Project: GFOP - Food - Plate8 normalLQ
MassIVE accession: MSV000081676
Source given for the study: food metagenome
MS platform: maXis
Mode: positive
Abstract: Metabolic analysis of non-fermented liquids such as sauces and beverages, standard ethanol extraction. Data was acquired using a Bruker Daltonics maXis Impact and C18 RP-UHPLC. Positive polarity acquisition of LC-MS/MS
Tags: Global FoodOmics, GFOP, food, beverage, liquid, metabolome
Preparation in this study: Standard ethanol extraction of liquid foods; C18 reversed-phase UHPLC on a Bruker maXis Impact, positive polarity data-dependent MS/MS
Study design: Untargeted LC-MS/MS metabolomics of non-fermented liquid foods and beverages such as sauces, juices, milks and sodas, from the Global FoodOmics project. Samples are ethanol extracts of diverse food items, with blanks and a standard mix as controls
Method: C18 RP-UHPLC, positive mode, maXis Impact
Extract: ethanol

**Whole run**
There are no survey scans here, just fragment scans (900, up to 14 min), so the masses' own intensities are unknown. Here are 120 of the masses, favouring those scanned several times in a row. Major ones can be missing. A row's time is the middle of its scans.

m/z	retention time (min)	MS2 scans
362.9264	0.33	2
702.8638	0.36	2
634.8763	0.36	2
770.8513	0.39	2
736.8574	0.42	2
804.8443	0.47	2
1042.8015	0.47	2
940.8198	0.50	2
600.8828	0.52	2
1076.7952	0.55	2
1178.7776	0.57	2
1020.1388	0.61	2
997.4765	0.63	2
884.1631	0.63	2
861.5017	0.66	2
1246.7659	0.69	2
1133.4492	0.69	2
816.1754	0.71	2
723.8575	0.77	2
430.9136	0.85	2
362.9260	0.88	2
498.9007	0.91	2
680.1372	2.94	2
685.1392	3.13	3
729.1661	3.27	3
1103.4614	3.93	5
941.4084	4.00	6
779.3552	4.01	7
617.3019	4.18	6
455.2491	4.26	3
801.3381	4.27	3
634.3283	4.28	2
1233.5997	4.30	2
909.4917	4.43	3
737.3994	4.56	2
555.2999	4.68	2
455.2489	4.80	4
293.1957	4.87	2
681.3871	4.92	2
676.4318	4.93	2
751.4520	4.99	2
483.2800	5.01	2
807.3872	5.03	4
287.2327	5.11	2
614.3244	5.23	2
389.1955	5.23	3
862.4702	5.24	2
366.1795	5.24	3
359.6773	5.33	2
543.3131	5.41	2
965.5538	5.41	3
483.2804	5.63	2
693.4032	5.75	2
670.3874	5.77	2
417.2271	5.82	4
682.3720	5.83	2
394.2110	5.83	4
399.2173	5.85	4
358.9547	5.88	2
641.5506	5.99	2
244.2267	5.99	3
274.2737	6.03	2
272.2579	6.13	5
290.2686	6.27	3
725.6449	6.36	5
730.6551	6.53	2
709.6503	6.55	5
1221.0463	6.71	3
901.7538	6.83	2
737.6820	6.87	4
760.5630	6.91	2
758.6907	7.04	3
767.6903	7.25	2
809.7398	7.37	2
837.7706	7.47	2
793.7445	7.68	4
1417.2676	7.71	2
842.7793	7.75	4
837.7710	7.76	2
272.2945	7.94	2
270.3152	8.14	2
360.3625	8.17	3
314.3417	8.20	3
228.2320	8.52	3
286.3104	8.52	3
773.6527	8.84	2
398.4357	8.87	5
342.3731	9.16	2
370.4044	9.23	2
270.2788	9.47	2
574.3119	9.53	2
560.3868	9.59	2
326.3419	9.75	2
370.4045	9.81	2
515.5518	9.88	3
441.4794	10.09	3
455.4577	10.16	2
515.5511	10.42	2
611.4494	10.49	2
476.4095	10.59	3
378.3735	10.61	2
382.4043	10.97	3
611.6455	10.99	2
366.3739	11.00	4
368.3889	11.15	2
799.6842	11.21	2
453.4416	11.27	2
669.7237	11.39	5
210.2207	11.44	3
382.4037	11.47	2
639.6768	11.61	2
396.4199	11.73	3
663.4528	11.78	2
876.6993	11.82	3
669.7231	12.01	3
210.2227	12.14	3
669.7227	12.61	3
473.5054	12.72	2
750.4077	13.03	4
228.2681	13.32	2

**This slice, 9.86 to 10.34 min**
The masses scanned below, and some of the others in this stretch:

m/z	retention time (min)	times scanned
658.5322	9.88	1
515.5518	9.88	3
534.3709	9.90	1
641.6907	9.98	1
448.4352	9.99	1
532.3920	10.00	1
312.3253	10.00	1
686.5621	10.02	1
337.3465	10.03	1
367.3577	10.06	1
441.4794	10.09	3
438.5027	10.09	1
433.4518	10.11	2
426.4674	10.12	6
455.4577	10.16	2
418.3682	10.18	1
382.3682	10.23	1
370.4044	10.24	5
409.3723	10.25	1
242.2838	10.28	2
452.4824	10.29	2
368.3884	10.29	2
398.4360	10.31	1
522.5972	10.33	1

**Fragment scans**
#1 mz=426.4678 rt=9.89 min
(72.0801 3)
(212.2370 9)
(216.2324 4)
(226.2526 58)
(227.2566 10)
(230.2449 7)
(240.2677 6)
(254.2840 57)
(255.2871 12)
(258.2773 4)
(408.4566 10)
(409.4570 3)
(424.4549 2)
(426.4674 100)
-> Composition C28H60NO+; not identified further. Confidence 1.00. Class: Organonitrogen compounds.
Assigned peaks: 426.4674 C28H60NO+ precursor; 408.4566 C28H58N+ (H2O lost); 258.2773 C16H36NO+; 254.2840 C17H36N+; 240.2677 C16H34N+; 226.2526 C15H32N+; 216.2324 C13H30NO+; 212.2370 C14H30N+; 72.0801 C4H10N+

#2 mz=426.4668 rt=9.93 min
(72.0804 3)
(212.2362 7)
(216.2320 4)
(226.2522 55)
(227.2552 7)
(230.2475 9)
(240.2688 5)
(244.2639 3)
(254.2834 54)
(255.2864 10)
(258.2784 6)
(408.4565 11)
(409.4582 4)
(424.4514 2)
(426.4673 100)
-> Composition C28H60NO+; not identified further. Confidence 1.00. Class: Organonitrogen compounds.
Assigned peaks: 426.4673 C28H60NO+ precursor; 408.4565 C28H58N+ (H2O lost); 258.2784 C16H36NO+; 254.2834 C17H36N+; 230.2475 C14H32NO+; 226.2522 C15H32N+; 216.2320 C13H30NO+; 212.2362 C14H30N+; 72.0804 C4H10N+

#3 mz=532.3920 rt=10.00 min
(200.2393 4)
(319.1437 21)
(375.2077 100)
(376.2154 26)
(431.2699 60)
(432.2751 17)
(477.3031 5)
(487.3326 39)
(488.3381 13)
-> Composition C32H55NO3P+; not identified further. Confidence 0.98. Class: Benzene and substituted derivatives.
Assigned peaks: 487.3326 C30H48O3P+ (C2H7N lost); 431.2699 C26H40O3P+; 376.2154 C22H33O3P+•; 375.2077 C22H32O3P+; 319.1437 C18H24O3P+

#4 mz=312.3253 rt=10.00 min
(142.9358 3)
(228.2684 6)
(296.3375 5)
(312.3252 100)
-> Tentative composition C20H42NO+.

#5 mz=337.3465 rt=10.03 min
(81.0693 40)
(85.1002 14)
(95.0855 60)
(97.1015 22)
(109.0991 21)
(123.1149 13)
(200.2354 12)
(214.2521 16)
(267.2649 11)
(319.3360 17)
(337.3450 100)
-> Composition C23H45O+; not identified further. Confidence 0.99.
Assigned peaks: 337.3450 C23H45O+ precursor; 319.3360 C23H43+ (H2O lost); 97.1015 C7H13+; 95.0855 C7H11+; 85.1002 C6H13+; 81.0693 C6H9+

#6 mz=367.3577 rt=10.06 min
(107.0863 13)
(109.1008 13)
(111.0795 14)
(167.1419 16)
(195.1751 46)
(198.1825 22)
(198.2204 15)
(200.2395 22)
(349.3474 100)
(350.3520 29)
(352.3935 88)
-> Tentative composition C24H47O2+.

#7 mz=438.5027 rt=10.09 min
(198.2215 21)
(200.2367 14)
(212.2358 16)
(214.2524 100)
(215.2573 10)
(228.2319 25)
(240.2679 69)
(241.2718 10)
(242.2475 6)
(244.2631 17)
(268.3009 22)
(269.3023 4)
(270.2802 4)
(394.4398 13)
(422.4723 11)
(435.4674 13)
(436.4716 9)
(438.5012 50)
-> Tentative composition C30H64N+. Confidence 0.90. Class: Organonitrogen compounds.
Assigned peaks: 438.5012 C30H64N+ precursor; 422.4723 C29H60N+ (CH4 lost); 394.4398 C27H56N+ (C3H8 lost); 240.2679 C16H34N+; 214.2524 C14H32N+; 212.2358 C14H30N+; 200.2367 C13H30N+; 198.2215 C13H28N+

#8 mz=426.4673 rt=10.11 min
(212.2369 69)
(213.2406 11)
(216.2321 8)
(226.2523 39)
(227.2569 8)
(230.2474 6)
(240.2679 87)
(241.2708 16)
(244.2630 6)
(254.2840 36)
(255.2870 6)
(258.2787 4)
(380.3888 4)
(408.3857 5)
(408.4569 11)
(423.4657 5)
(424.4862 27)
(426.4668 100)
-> Composition C28H60NO+; not identified further. Confidence 0.99.
Assigned peaks: 426.4668 C28H60NO+ precursor; 258.2787 C16H36NO+; 254.2840 C17H36N+; 244.2630 C15H34NO+; 240.2679 C16H34N+; 230.2474 C14H32NO+; 226.2523 C15H32N+; 216.2321 C13H30NO+; 212.2369 C14H30N+

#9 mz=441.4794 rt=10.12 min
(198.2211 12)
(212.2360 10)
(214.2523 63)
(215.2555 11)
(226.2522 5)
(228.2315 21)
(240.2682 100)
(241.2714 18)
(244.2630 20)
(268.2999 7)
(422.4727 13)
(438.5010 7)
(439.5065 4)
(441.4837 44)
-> Candidate ion formulas, none certain: C28H61N2O+, score 0.34.

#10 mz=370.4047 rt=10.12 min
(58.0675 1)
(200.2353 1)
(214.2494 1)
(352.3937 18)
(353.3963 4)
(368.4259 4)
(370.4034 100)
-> C24H52NO+; most likely C24H51NO as [M+H]+. No structure assigned. Confidence 0.87.
Assigned peaks: 370.4034 C24H52NO+ precursor; 352.3937 C24H50N+ (H2O lost); 200.2353 C13H30N+
Possible structures for C24H51NO [M+H]+ (probability): CCCCCCCCCCCCCCCCCCCCCNCC(C)O (in silico): 0.08; 1-aminotetracosan-2-ol, CCCCCCCCCCCCCCCCCCCCCCC(O)CN: 0.05; other: 0.87

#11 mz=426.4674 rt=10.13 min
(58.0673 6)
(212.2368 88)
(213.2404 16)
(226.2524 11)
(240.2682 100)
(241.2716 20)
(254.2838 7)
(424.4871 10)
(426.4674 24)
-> Composition C28H60NO+; not identified further. Confidence 0.99.
Assigned peaks: 426.4674 C28H60NO+ precursor; 254.2838 C17H36N+; 240.2682 C16H34N+; 226.2524 C15H32N+; 212.2368 C14H30N+

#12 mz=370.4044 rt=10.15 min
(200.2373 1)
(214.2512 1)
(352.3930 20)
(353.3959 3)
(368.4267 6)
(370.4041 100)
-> C24H52NO+; most likely C24H51NO as [M+H]+. No structure assigned. Confidence 0.88.
Assigned peaks: 370.4041 C24H52NO+ precursor; 352.3930 C24H50N+ (H2O lost); 214.2512 C14H32N+; 200.2373 C13H30N+
Possible structures for C24H51NO [M+H]+ (probability): CCCCCCCCCCCCCCCCCCCCCNCC(C)O (in silico): 0.08; 1-aminotetracosan-2-ol, CCCCCCCCCCCCCCCCCCCCCCC(O)CN: 0.05; other: 0.87

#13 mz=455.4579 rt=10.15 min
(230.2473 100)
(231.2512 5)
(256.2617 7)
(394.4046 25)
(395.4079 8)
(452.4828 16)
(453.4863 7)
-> Candidate ion formulas, none certain: C28H59N2O2+, score 0.59. If right, neutral C28H58N2O2, [M+H]+. If C28H59N2O2+: assigned ions: 394.4046 C26H52NO+, 256.2617 C16H34NO+, 230.2473 C14H32NO+.

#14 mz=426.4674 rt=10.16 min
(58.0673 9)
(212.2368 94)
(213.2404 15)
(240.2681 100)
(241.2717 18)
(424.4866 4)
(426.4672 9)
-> Composition C28H60NO+; not identified further. Confidence 0.99.
Assigned peaks: 426.4672 C28H60NO+ precursor; 240.2681 C16H34N+; 212.2368 C14H30N+

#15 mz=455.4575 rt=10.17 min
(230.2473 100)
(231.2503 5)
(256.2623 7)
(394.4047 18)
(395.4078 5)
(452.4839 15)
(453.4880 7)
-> Candidate ion formulas, none certain: C28H59N2O2+, score 0.53. If right, neutral C28H58N2O2, [M+H]+. If C28H59N2O2+: fragment formulas: 394.4047 C26H52NO+, 256.2623 C16H34NO+, 230.2473 C14H32NO+.

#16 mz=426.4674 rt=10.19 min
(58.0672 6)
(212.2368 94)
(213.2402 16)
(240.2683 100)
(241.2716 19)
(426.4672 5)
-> Composition C28H60NO+; not identified further. Confidence 0.99.
Assigned peaks: 426.4672 C28H60NO+ precursor; 240.2683 C16H34N+; 212.2368 C14H30N+

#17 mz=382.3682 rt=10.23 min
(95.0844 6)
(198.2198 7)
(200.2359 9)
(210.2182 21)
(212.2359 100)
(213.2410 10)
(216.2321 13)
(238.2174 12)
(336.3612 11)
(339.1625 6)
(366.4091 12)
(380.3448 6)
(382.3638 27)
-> Composition C24H48NO2+; not identified further. Confidence 0.94.
Assigned peaks: 382.3638 C24H48NO2+ precursor; 336.3612 C23H46N+ (CH2O2 lost); 216.2321 C13H30NO+; 212.2359 C14H30N+; 200.2359 C13H30N+; 198.2198 C13H28N+; 95.0844 C7H11+

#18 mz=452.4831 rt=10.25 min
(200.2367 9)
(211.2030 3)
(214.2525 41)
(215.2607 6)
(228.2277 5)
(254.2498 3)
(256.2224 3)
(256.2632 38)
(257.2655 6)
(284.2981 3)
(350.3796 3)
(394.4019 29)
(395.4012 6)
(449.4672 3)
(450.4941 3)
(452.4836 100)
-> Candidate ion formulas, none certain: C30H62NO+, score 0.87. If right, neutral C30H61NO, [M+H]+. If C30H62NO+: fragment formulas: 394.4019 C26H52NO+, 256.2632 C16H34NO+, 214.2525 C14H32N+, 200.2367 C13H30N+.

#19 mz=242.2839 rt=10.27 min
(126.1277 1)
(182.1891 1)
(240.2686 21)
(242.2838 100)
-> Composition C16H36N+; not identified further.

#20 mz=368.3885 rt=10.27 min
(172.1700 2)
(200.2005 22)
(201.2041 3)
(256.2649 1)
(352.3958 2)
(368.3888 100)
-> Tentative composition C24H50NO+. The call may need more than this one scan. Confidence 0.60.
Assigned peaks: 368.3888 C24H50NO+ precursor; 200.2005 C12H26NO+
Possible structures for C24H49NO [M+H]+ (probability): N-octylhexadecanamide, CCCCCCCCCCCCCCCC(=O)NCCCCCCCC: 0.29; N-dodecyldodecanamide, CCCCCCCCCCCCNC(=O)CCCCCCCCCCC: 0.04; amylamine-C19:0, CCCCCCCCCCCCCCCCCCC(=O)NCCCCC: 0.03; other: 0.64

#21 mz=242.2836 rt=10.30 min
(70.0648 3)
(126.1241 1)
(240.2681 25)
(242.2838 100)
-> Composition C16H36N+; not identified further.

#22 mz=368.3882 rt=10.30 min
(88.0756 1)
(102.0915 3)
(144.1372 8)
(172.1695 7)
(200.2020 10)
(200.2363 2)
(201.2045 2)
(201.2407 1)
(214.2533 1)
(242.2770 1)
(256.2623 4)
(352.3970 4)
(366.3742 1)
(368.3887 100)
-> Composition C24H50NO+; not identified further. Confidence 1.00. Class: Fatty Acyls.
Assigned peaks: 368.3887 C24H50NO+ precursor; 256.2623 C16H34NO+; 200.2363 C13H30N+; 172.1695 C10H22NO+; 144.1372 C8H18NO+; 102.0915 C5H12NO+; 88.0756 C4H10NO+

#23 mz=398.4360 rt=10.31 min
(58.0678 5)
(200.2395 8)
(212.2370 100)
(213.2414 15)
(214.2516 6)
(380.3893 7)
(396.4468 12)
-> Candidate ion formulas, none certain: C26H56NO+, score 0.62. If right, neutral C26H55NO, [M+H]+. If C26H56NO+: assigned product ions: 214.2516 C14H32N+, 212.2370 C14H30N+.

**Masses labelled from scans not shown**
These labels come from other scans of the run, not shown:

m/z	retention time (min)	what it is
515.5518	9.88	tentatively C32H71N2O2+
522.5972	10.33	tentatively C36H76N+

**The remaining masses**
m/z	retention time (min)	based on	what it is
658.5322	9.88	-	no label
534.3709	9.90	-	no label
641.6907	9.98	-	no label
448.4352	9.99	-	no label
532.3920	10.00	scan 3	C32H55NO3P+
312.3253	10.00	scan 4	tentatively C20H42NO+
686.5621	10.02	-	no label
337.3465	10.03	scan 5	C23H45O+
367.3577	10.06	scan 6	tentatively C24H47O2+
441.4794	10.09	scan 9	no label
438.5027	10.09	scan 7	tentatively C30H64N+
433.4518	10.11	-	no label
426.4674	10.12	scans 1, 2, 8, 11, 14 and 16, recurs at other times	C28H60NO+ (perhaps background, or a peak's tail)
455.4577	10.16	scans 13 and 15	no label
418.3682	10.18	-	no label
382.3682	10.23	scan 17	C24H48NO2+
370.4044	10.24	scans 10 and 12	probably C24H51NO [M+H]+
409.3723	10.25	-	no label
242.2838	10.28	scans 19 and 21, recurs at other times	probably C16H36N+ (perhaps background, or a peak's tail)
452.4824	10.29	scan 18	no label
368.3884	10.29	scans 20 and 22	tentatively C24H50NO+
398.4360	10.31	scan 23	no label